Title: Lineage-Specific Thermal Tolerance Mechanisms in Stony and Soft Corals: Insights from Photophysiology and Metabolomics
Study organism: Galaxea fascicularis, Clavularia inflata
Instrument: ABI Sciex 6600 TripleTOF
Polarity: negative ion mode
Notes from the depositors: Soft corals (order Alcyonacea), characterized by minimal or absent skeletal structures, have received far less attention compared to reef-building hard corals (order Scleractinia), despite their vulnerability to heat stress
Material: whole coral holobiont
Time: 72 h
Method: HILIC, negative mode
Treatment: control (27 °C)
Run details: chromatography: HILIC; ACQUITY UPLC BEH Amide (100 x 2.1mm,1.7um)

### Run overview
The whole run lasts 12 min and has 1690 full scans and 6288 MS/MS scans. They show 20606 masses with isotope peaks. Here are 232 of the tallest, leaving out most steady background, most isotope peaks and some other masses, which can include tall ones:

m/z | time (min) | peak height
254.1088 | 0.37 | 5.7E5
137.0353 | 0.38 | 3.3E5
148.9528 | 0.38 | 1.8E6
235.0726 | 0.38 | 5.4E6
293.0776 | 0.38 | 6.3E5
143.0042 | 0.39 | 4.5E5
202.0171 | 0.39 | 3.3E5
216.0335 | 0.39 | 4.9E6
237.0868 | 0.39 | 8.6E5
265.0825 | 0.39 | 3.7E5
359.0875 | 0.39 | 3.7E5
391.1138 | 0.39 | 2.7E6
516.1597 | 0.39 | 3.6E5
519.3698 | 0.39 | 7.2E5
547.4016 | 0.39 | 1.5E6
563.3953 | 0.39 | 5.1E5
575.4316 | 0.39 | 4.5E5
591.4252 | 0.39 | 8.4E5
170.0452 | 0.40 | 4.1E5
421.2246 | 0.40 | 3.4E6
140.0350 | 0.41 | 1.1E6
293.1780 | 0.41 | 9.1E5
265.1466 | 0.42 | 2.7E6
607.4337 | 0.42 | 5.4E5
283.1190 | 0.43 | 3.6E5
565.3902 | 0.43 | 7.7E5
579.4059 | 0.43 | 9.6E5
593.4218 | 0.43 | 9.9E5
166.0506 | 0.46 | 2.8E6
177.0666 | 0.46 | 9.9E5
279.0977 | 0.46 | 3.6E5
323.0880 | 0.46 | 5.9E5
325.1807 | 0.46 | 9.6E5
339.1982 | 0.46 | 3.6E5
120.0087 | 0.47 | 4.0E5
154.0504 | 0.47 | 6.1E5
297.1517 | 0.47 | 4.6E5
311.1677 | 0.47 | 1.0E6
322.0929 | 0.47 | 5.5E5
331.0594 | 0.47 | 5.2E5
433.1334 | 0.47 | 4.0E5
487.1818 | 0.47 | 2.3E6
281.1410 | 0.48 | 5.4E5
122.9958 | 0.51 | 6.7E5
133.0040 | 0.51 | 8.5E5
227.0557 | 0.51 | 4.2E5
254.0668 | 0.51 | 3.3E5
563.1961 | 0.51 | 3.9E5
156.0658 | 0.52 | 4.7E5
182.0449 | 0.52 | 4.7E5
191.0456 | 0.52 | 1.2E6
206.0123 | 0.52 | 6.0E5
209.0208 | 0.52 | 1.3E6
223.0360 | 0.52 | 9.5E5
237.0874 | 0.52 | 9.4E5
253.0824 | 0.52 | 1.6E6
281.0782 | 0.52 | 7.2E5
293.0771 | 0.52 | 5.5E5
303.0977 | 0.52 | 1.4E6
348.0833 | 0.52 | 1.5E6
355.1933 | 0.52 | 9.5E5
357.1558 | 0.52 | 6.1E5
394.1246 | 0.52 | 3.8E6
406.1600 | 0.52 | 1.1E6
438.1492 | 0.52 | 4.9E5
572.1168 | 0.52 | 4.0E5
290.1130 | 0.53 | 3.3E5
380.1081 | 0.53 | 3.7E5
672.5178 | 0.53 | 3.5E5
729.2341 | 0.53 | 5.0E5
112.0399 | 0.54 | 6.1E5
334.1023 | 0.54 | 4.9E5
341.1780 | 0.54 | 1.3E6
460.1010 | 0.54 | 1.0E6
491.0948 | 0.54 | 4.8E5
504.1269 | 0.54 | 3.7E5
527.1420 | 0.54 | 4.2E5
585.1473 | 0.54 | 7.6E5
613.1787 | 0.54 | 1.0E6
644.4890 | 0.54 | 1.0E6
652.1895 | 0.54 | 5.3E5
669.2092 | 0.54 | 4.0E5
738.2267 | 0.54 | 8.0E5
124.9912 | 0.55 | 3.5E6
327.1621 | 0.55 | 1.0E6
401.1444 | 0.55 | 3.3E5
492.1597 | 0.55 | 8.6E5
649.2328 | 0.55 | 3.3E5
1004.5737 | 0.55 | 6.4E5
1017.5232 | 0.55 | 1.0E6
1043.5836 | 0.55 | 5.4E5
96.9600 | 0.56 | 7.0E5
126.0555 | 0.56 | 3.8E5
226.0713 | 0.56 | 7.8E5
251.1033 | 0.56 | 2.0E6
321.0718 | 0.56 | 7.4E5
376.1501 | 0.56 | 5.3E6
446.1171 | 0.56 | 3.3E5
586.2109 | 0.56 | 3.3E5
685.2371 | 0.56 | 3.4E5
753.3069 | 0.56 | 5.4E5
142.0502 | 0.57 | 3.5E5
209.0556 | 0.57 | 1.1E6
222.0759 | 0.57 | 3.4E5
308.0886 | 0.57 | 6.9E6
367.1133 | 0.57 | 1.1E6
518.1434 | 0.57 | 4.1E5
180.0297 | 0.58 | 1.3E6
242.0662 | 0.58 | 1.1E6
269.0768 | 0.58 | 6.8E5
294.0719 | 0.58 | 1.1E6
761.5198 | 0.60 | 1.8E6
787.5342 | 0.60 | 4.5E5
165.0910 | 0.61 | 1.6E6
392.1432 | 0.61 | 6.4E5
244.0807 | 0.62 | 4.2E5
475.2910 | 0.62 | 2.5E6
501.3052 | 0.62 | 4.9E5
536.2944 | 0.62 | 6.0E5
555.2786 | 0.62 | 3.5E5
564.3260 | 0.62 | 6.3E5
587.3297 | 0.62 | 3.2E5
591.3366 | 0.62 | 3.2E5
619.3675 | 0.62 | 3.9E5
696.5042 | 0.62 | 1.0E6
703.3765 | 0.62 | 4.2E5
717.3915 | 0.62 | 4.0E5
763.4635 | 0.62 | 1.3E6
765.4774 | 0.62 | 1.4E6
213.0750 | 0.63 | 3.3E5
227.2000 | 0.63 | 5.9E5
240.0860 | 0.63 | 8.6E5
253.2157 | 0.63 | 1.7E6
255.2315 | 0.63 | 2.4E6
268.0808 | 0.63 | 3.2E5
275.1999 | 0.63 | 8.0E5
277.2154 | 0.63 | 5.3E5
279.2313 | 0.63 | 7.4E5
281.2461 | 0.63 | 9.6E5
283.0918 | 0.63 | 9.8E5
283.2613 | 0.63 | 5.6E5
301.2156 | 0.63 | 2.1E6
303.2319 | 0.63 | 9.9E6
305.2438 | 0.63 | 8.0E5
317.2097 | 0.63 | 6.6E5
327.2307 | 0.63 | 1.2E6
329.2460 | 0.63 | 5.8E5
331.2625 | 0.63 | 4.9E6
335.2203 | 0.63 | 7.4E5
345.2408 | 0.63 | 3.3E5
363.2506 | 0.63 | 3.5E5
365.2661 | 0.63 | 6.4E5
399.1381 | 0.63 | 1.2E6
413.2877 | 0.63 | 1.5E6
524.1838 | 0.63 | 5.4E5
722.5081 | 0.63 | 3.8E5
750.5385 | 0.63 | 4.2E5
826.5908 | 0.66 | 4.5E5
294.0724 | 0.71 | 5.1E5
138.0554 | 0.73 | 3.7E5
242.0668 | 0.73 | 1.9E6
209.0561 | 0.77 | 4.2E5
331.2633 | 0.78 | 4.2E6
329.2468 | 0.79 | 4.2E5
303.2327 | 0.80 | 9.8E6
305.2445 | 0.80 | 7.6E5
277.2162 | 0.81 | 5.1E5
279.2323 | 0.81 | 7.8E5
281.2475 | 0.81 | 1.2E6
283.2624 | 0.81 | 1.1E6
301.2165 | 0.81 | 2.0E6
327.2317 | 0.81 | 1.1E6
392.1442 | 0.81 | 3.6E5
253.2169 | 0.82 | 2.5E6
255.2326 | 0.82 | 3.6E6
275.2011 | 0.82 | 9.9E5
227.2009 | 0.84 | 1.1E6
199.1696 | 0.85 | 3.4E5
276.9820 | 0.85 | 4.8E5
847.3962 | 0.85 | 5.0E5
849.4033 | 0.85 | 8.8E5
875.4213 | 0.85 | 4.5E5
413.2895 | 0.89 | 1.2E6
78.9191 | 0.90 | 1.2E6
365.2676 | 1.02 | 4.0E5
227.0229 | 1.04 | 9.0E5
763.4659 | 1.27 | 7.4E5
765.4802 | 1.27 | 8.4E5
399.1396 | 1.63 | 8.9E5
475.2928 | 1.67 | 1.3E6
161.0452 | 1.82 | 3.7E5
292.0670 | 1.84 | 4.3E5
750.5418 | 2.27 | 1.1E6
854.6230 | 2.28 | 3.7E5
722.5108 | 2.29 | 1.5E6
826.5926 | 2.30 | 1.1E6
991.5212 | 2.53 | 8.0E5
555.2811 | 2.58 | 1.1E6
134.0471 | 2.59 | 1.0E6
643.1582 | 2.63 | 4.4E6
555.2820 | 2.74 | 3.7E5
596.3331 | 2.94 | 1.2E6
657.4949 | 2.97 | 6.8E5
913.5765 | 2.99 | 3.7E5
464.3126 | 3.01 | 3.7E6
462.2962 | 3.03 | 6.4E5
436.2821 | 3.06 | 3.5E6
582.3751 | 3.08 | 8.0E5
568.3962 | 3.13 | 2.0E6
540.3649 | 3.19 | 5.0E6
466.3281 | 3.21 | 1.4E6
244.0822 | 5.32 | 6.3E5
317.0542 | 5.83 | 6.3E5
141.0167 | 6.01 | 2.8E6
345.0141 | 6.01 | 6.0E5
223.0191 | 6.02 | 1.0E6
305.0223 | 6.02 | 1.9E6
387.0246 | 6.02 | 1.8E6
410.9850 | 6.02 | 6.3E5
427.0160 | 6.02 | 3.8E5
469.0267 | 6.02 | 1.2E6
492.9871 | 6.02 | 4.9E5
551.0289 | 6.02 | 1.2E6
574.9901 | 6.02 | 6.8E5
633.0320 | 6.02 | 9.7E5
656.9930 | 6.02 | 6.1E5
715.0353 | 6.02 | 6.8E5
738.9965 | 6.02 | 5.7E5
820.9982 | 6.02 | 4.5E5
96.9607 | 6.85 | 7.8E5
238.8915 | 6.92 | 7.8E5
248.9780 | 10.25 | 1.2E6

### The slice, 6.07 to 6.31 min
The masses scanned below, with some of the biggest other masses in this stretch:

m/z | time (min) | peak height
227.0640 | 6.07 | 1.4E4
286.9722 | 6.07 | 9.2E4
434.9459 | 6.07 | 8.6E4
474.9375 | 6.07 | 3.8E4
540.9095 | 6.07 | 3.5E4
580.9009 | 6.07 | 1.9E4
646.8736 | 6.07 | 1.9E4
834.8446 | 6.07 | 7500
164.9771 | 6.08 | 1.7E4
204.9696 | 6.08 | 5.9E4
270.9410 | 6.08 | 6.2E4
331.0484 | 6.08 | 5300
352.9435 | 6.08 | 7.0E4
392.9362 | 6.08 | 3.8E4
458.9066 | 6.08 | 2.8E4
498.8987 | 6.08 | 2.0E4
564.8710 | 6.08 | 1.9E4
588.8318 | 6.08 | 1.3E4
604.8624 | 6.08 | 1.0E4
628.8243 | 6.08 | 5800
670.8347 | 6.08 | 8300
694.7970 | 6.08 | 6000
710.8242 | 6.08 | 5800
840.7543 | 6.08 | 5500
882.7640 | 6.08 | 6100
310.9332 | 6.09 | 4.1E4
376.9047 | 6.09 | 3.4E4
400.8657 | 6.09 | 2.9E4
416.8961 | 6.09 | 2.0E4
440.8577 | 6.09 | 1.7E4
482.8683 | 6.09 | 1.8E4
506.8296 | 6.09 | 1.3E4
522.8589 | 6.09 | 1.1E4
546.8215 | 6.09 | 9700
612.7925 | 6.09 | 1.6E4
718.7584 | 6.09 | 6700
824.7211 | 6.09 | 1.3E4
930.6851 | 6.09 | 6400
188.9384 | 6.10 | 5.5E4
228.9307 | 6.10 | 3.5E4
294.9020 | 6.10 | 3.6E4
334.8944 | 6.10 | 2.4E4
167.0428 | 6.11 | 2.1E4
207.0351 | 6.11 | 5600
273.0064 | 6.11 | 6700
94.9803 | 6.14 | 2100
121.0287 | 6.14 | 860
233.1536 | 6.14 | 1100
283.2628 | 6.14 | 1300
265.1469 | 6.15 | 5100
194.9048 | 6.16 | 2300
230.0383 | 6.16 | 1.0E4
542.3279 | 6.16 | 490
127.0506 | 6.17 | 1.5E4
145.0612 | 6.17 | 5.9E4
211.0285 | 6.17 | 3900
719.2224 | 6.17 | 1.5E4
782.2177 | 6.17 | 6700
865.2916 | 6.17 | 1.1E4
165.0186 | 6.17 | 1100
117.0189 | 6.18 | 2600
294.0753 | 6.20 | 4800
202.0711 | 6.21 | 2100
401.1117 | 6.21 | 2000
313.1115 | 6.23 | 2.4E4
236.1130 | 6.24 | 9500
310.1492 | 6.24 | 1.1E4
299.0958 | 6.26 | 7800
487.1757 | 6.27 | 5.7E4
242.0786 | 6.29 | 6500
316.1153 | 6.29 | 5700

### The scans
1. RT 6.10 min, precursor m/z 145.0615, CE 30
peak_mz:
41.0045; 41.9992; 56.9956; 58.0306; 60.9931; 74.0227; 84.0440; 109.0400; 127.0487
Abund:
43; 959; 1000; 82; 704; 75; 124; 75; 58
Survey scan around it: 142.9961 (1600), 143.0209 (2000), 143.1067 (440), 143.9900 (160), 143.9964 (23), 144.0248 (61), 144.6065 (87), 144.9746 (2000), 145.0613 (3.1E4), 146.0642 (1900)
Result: [M-H]- of C5H10N2O3, probably Glutamine, NC(=O)CCC(N)C(=O)O. Class: Carboxylic acids and derivatives.
Chance of each structure for C5H10N2O3 [M-H]-:
- Glutamine, NC(=O)CCC(N)C(=O)O: 0.79
- other: 0.21
Assigned peaks:
- 41.0045 C2HO- loss of C3H8N2O2
- 41.9992 CNO- cyanate
- 58.0306 C2H4NO- loss of C3H5NO2
- 60.9931 CHO3- loss of C4H8N2
- 84.0440 C4H6NO- loss of CH3NO2
- 109.0400 C5H5N2O- loss of 2 H2O

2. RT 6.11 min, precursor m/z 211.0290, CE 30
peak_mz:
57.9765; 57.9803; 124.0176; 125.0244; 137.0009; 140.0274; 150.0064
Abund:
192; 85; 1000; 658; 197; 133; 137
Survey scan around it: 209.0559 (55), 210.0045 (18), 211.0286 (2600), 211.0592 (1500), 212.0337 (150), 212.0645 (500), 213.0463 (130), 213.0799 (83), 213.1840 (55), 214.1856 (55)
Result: Composition C7H7N4O2S-; not identified further. This scan alone may not settle the call.

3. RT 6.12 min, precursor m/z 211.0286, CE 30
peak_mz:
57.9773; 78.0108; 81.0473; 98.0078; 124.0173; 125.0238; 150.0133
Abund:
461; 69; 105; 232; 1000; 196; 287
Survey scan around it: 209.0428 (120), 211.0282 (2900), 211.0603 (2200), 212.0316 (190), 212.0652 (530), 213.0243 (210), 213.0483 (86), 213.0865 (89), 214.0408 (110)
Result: Likely formula C7H8N4O2S ([M-H]-, ion C7H7N4O2S-).
Assigned peaks:
- 57.9773 CNS- loss of C6H7N3O2
- 81.0473 C4H5N2- loss of C3H2N2O2S
- 98.0078 C4H4NS- loss of C3H3N3O2
- 150.0133 C6H4N3S- loss of CH3NO2

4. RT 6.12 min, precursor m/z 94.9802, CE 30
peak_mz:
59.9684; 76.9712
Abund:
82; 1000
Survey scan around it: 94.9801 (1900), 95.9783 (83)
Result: Composition CH3O3S-; not identified further. This scan alone may not settle the call.
Chance of each structure for CH4O3S [M-H]-:
- Methanesulfonic acid, CS(=O)(=O)O: 0.11
- hydroxymethanesulfinic acid, O=S(O)CO: 0.03
- sulfanylmethanetriol, OC(O)(O)S: 0.03
- other: 0.83
Assigned peaks:
- 76.9712 CHO2S- loss of H2O

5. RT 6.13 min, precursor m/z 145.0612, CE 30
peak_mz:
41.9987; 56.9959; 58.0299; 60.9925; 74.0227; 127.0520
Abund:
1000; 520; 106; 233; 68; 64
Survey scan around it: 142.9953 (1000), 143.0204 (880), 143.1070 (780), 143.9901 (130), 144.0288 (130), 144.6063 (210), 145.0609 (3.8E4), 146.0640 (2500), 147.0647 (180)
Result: [M-H]- of C5H10N2O3, probably Glutamine, NC(=O)CCC(N)C(=O)O. Class: Carboxylic acids and derivatives.
Chance of each structure for C5H10N2O3 [M-H]-:
- Glutamine, NC(=O)CCC(N)C(=O)O: 0.79
- other: 0.21
Assigned peaks:
- 41.9987 CNO- cyanate
- 58.0299 C2H4NO- loss of C3H5NO2
- 60.9925 CHO3- loss of C4H8N2
- 74.0227 C2H4NO2- glycinate
- 127.0520 C5H7N2O2- loss of H2O

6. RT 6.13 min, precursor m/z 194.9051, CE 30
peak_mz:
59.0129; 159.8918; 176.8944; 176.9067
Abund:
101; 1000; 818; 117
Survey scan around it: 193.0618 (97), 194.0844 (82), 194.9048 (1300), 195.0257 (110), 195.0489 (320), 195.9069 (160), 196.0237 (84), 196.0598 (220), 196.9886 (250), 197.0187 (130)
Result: Likely inorganic or metal-containing ion. This scan alone may not settle the call.

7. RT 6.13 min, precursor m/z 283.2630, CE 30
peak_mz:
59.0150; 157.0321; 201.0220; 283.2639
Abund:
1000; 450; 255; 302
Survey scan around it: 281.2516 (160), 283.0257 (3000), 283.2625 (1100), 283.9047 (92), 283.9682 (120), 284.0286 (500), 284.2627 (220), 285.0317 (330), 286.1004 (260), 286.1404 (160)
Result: Likely formula C18H36O2 ([M-H]-, ion C18H35O2-).
Chance of each structure for C18H36O2 [M-H]-:
- Palmityl acetate, CCCCCCCCCCCCCCCCOC(C)=O: 0.27
- other: 0.73
Assigned peaks:
- 59.0150 C2H3O2-
- 283.2639 C18H35O2- precursor

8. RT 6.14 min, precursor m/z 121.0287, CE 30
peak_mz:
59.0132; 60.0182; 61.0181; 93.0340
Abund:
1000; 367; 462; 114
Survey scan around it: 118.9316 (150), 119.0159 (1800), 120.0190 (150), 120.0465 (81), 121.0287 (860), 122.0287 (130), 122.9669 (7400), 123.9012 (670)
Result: Likely formula C7H6O2 ([M-H]-, ion C7H5O2-).

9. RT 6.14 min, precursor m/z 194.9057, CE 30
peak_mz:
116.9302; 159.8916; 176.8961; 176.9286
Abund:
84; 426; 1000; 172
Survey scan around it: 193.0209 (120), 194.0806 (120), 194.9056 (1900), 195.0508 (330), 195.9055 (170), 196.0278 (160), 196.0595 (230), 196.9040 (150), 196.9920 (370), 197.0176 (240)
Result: Likely inorganic or metal-containing ion.

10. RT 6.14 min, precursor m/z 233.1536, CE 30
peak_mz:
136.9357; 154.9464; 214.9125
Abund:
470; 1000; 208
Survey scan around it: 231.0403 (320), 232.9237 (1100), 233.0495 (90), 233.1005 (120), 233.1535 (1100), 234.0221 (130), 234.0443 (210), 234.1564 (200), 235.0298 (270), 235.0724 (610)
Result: Likely inorganic or metal-containing ion. This scan alone may not settle the call. The spectrum may be mixed.

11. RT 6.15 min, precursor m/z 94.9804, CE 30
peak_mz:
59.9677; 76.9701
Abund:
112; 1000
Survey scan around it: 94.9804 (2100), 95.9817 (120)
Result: Composition CH3O3S-; not identified further. This scan alone may not settle the call.
Chance of each structure for CH4O3S [M-H]-:
- Methanesulfonic acid, CS(=O)(=O)O: 0.11
- hydroxymethanesulfinic acid, O=S(O)CO: 0.03
- sulfanylmethanetriol, OC(O)(O)S: 0.03
- other: 0.83
Assigned peaks:
- 76.9701 CHO2S- loss of H2O

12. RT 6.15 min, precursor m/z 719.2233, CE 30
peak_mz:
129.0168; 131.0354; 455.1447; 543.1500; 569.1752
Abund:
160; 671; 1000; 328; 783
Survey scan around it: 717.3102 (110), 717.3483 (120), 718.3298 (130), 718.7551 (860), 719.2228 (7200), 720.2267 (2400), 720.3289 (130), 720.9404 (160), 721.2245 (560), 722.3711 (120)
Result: Best ion formula, uncertain: C27H43O22-. This scan alone may not settle the call.
Chance of each structure for C27H44O22 [M-H]-:
- CC(C)C1OC(COC2OC(CO)C(O)C(OC3OC(C(=O)O)C(O)C(O)C3O)C2O)C(O)C(OC2OC(C(=O)O)C(O)C(O)C2O)C1O: 0.12
- other: 0.88
Assigned peaks:
- 131.0354 C5H7O4-
- 455.1447 C17H27O14-
- 543.1500 C20H31O17- loss of C7H12O5
- 569.1752 C22H33O17- loss of C5H10O5

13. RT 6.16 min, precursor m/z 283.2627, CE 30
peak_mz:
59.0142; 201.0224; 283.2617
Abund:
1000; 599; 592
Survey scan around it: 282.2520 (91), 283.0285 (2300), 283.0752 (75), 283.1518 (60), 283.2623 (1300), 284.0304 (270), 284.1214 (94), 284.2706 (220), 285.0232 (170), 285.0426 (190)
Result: Composition C18H35O2-; not identified further. The spectrum may be mixed.
Chance of each structure for C18H36O2 [M-H]-:
- Palmityl acetate, CCCCCCCCCCCCCCCCOC(C)=O: 0.15
- octadec-9-ene-1,2-diol, CCCCCCCCC=CCCCCCCC(O)CO: 0.04
- other: 0.81
Assigned peaks:
- 59.0142 C2H3O2-
- 283.2617 C18H35O2- precursor

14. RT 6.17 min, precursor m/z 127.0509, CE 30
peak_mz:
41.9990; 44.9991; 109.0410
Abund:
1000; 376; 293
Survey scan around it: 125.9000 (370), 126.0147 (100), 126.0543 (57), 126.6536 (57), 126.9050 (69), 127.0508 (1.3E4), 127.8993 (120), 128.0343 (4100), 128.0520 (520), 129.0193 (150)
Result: Best ion formula, uncertain: C5H7N2O2-.
Assigned peaks:
- 41.9990 CNO- loss of C4H7NO
- 44.9991 CHO2- loss of C4H6N2
- 109.0410 C5H5N2O- loss of H2O

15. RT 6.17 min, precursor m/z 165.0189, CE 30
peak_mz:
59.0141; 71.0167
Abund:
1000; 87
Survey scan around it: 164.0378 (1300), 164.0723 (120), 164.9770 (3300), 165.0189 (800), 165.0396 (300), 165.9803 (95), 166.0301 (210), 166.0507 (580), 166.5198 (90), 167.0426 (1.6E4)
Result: Composition C8H5O4-; not identified further. This scan alone may not settle the call. The spectrum may be mixed.

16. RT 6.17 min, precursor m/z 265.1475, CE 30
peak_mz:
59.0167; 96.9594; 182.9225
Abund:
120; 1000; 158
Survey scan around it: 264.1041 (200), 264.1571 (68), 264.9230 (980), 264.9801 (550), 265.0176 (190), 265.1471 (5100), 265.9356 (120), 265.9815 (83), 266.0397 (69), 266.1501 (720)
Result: Likely formula C12H26O4S ([M-H]-, ion C12H25O4S-). Class: Organic sulfuric acids and derivatives.
Assigned peaks:
- 96.9594 HO4S- loss of C12H24

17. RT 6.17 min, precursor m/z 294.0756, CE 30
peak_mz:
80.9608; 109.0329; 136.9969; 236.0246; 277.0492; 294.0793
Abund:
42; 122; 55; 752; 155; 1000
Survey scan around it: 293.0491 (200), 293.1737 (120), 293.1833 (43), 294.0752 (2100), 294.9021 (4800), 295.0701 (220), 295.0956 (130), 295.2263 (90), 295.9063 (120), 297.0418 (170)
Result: Ranked ion formulas (unconfirmed): C9H16N3O6S- 0.39. Losses from the precursor: NH3 to 277.0492.

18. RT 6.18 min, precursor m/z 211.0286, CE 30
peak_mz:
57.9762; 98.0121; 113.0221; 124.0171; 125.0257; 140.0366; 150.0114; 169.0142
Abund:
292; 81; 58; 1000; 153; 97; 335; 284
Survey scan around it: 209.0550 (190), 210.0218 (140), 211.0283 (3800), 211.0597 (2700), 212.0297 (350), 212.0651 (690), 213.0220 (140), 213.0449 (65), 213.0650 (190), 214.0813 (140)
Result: Likely formula C7H8N4O2S ([M-H]-, ion C7H7N4O2S-).

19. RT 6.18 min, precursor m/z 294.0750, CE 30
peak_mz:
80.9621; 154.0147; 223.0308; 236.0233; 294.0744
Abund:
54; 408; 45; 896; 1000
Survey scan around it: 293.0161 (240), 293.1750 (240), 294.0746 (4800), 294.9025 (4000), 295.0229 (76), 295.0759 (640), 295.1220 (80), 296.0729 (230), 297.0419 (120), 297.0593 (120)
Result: Unknown.

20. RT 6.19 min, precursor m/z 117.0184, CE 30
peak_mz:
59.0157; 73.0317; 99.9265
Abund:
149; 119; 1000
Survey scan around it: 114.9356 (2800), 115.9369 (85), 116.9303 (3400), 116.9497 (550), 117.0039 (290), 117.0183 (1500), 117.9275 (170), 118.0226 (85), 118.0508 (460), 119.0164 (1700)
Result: Composition C4H5O4-; not identified further. Some main peaks are unassigned, so the spectrum may be mixed. The spectrum may be mixed.

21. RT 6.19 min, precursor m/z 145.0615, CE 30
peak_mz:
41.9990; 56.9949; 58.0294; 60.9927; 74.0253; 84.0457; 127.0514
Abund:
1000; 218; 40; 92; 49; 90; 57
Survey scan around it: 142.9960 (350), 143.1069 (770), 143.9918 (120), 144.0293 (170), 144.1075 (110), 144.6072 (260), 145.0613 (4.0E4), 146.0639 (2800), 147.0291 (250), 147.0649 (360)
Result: [M-H]- of C5H10N2O3. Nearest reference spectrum Glutamine, NC(=O)CCC(N)C(=O)O; the fit is partial, so an isomer is as likely. Belongs to Organic acids and derivatives > Carboxylic acids and derivatives.
Assigned peaks:
- 41.9990 CNO- loss of C4H9NO2
- 58.0294 C2H4NO- loss of C3H5NO2
- 74.0253 C2H4NO2- loss of C3H5NO
- 84.0457 C4H6NO- loss of CH3NO2
- 127.0514 C5H7N2O2- loss of H2O

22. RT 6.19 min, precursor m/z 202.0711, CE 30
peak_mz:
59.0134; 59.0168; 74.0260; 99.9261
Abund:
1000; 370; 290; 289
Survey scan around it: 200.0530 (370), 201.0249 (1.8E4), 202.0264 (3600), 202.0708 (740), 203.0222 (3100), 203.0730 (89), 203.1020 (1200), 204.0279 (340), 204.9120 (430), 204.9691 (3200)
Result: Composition C8H12NO5-; not identified further.
Assigned peaks:
- 59.0134 C2H3O2- loss of C6H9NO3
- 74.0260 C2H4NO2- loss of C6H8O3

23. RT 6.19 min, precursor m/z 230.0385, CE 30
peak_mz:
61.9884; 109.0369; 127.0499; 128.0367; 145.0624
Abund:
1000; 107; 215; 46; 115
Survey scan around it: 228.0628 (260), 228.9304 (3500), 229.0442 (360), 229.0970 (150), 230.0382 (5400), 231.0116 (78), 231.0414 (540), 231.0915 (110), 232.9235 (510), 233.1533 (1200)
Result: Ranked ion formulas (unconfirmed): C7H8N3O6- 0.16.

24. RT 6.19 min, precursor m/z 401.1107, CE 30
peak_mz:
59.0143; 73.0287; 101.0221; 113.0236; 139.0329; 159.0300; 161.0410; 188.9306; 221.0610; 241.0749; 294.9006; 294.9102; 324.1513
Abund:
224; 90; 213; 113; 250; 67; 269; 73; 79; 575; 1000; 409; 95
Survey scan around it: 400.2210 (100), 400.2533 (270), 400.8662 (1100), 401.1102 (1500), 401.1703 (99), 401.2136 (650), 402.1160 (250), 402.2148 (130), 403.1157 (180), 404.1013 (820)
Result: Low-mass fragments fit 73.0287 C3H5O2-, 59.0143 C2H3O2-. The spectrum may be mixed.

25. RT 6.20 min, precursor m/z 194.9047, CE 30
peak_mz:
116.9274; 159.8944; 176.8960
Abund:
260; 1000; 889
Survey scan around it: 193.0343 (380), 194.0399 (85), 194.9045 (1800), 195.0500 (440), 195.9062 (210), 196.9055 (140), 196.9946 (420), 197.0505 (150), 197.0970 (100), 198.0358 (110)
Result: Likely inorganic or metal-containing ion.

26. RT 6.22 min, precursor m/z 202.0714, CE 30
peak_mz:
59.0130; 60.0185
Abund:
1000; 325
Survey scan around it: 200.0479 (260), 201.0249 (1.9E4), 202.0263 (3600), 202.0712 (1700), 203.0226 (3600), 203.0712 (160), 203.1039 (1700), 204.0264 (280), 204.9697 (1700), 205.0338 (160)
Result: Likely formula C8H13NO5 ([M-H]-, ion C8H12NO5-). This scan alone may not settle the call. The spectrum may be mixed.
Assigned peaks:
- 59.0130 C2H3O2- loss of C6H9NO3

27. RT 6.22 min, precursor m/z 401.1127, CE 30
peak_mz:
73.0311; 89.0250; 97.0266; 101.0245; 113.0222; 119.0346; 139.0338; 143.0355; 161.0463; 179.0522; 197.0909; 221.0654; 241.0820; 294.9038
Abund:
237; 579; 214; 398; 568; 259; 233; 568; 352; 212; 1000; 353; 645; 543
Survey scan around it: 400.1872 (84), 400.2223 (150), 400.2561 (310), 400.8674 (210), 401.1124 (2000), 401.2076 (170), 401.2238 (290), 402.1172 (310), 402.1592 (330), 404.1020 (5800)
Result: Ranked ion formulas (unconfirmed): C15H21N4O7S- 0.21. Low-mass fragments fit 73.0311 C3H5O2-.

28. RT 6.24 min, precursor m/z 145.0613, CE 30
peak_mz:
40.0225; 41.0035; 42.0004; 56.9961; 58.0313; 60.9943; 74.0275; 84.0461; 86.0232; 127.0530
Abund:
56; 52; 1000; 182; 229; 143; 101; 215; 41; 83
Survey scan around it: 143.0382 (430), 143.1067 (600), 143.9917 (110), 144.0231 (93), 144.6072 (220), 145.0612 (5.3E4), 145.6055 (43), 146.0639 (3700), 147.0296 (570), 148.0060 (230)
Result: Best ion formula, uncertain: C5H9N2O3-. Another ion of the same compound would help confirm this. Some main peaks are unassigned, so the spectrum may be mixed.

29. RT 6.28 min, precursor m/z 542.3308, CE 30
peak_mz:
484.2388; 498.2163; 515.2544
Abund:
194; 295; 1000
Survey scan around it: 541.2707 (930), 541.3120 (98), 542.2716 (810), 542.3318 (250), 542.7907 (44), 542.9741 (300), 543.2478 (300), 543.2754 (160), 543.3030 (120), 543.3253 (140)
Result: Best ion formula, uncertain: C29H44N5O5-. Another ion of the same compound would help confirm this. The spectrum may be mixed.

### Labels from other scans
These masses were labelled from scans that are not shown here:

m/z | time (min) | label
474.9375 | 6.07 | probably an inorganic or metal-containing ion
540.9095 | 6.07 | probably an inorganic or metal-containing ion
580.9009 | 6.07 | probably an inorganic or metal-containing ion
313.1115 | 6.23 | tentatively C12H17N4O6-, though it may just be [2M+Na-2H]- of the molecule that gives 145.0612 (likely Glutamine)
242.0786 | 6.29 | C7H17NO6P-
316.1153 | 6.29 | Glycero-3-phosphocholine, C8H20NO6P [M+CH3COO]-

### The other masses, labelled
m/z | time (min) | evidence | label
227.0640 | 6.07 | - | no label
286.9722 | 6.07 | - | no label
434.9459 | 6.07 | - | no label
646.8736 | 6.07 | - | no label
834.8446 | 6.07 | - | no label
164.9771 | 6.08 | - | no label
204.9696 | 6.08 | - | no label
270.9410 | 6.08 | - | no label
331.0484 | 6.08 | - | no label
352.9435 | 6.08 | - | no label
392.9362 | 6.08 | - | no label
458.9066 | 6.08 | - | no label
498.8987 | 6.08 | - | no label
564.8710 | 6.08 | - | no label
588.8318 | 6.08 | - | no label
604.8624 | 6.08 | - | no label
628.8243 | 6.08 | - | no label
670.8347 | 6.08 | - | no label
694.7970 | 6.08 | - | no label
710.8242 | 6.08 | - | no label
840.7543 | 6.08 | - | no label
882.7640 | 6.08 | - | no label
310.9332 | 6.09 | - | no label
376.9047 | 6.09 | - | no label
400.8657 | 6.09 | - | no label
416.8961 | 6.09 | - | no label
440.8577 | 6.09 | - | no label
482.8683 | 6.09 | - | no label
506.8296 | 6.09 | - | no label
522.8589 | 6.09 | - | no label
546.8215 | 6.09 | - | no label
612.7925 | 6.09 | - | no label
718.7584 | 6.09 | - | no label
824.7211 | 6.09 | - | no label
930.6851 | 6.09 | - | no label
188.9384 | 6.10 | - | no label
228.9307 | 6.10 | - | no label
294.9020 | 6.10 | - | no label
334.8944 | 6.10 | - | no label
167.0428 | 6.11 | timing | probably [M+Na-2H]- of the molecule that gives 145.0612 (likely Glutamine)
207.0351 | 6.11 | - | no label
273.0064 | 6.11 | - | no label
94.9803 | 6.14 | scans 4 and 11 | probably CH3O3S-
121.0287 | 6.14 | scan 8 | probably C7H6O2 [M-H]-
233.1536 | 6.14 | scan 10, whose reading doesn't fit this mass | no label
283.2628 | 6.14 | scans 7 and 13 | probably C18H36O2 [M-H]-
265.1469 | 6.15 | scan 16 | probably C12H26O4S [M-H]-
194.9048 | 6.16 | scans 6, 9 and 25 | probably an inorganic or metal-containing ion
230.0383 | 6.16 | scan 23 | no label
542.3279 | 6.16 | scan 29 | tentatively C29H44N5O5- (the spectrum may be mixed)
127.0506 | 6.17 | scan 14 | tentatively C5H7N2O2-
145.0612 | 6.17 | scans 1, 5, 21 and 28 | likely Glutamine, C5H10N2O3 [M-H]-
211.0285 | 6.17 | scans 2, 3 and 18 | probably C7H8N4O2S [M-H]-
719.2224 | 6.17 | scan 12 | tentatively C27H43O22-
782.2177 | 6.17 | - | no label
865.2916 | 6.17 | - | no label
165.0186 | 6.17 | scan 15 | probably C8H5O4- (the spectrum may be mixed)
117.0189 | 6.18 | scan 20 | probably C4H5O4- (the spectrum may be mixed)
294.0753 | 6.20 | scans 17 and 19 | no label
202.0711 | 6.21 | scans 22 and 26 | probably C8H13NO5 [M-H]- (the spectrum may be mixed)
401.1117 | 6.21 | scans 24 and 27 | no label
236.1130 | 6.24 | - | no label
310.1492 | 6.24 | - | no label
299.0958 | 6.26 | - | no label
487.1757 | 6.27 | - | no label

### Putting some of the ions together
- At 6.17 min, 2 masses probably come from one molecule, likely Glutamine (C5H10N2O3): 145.0612 [M-H]- and 167.0428 [M+Na-2H]-.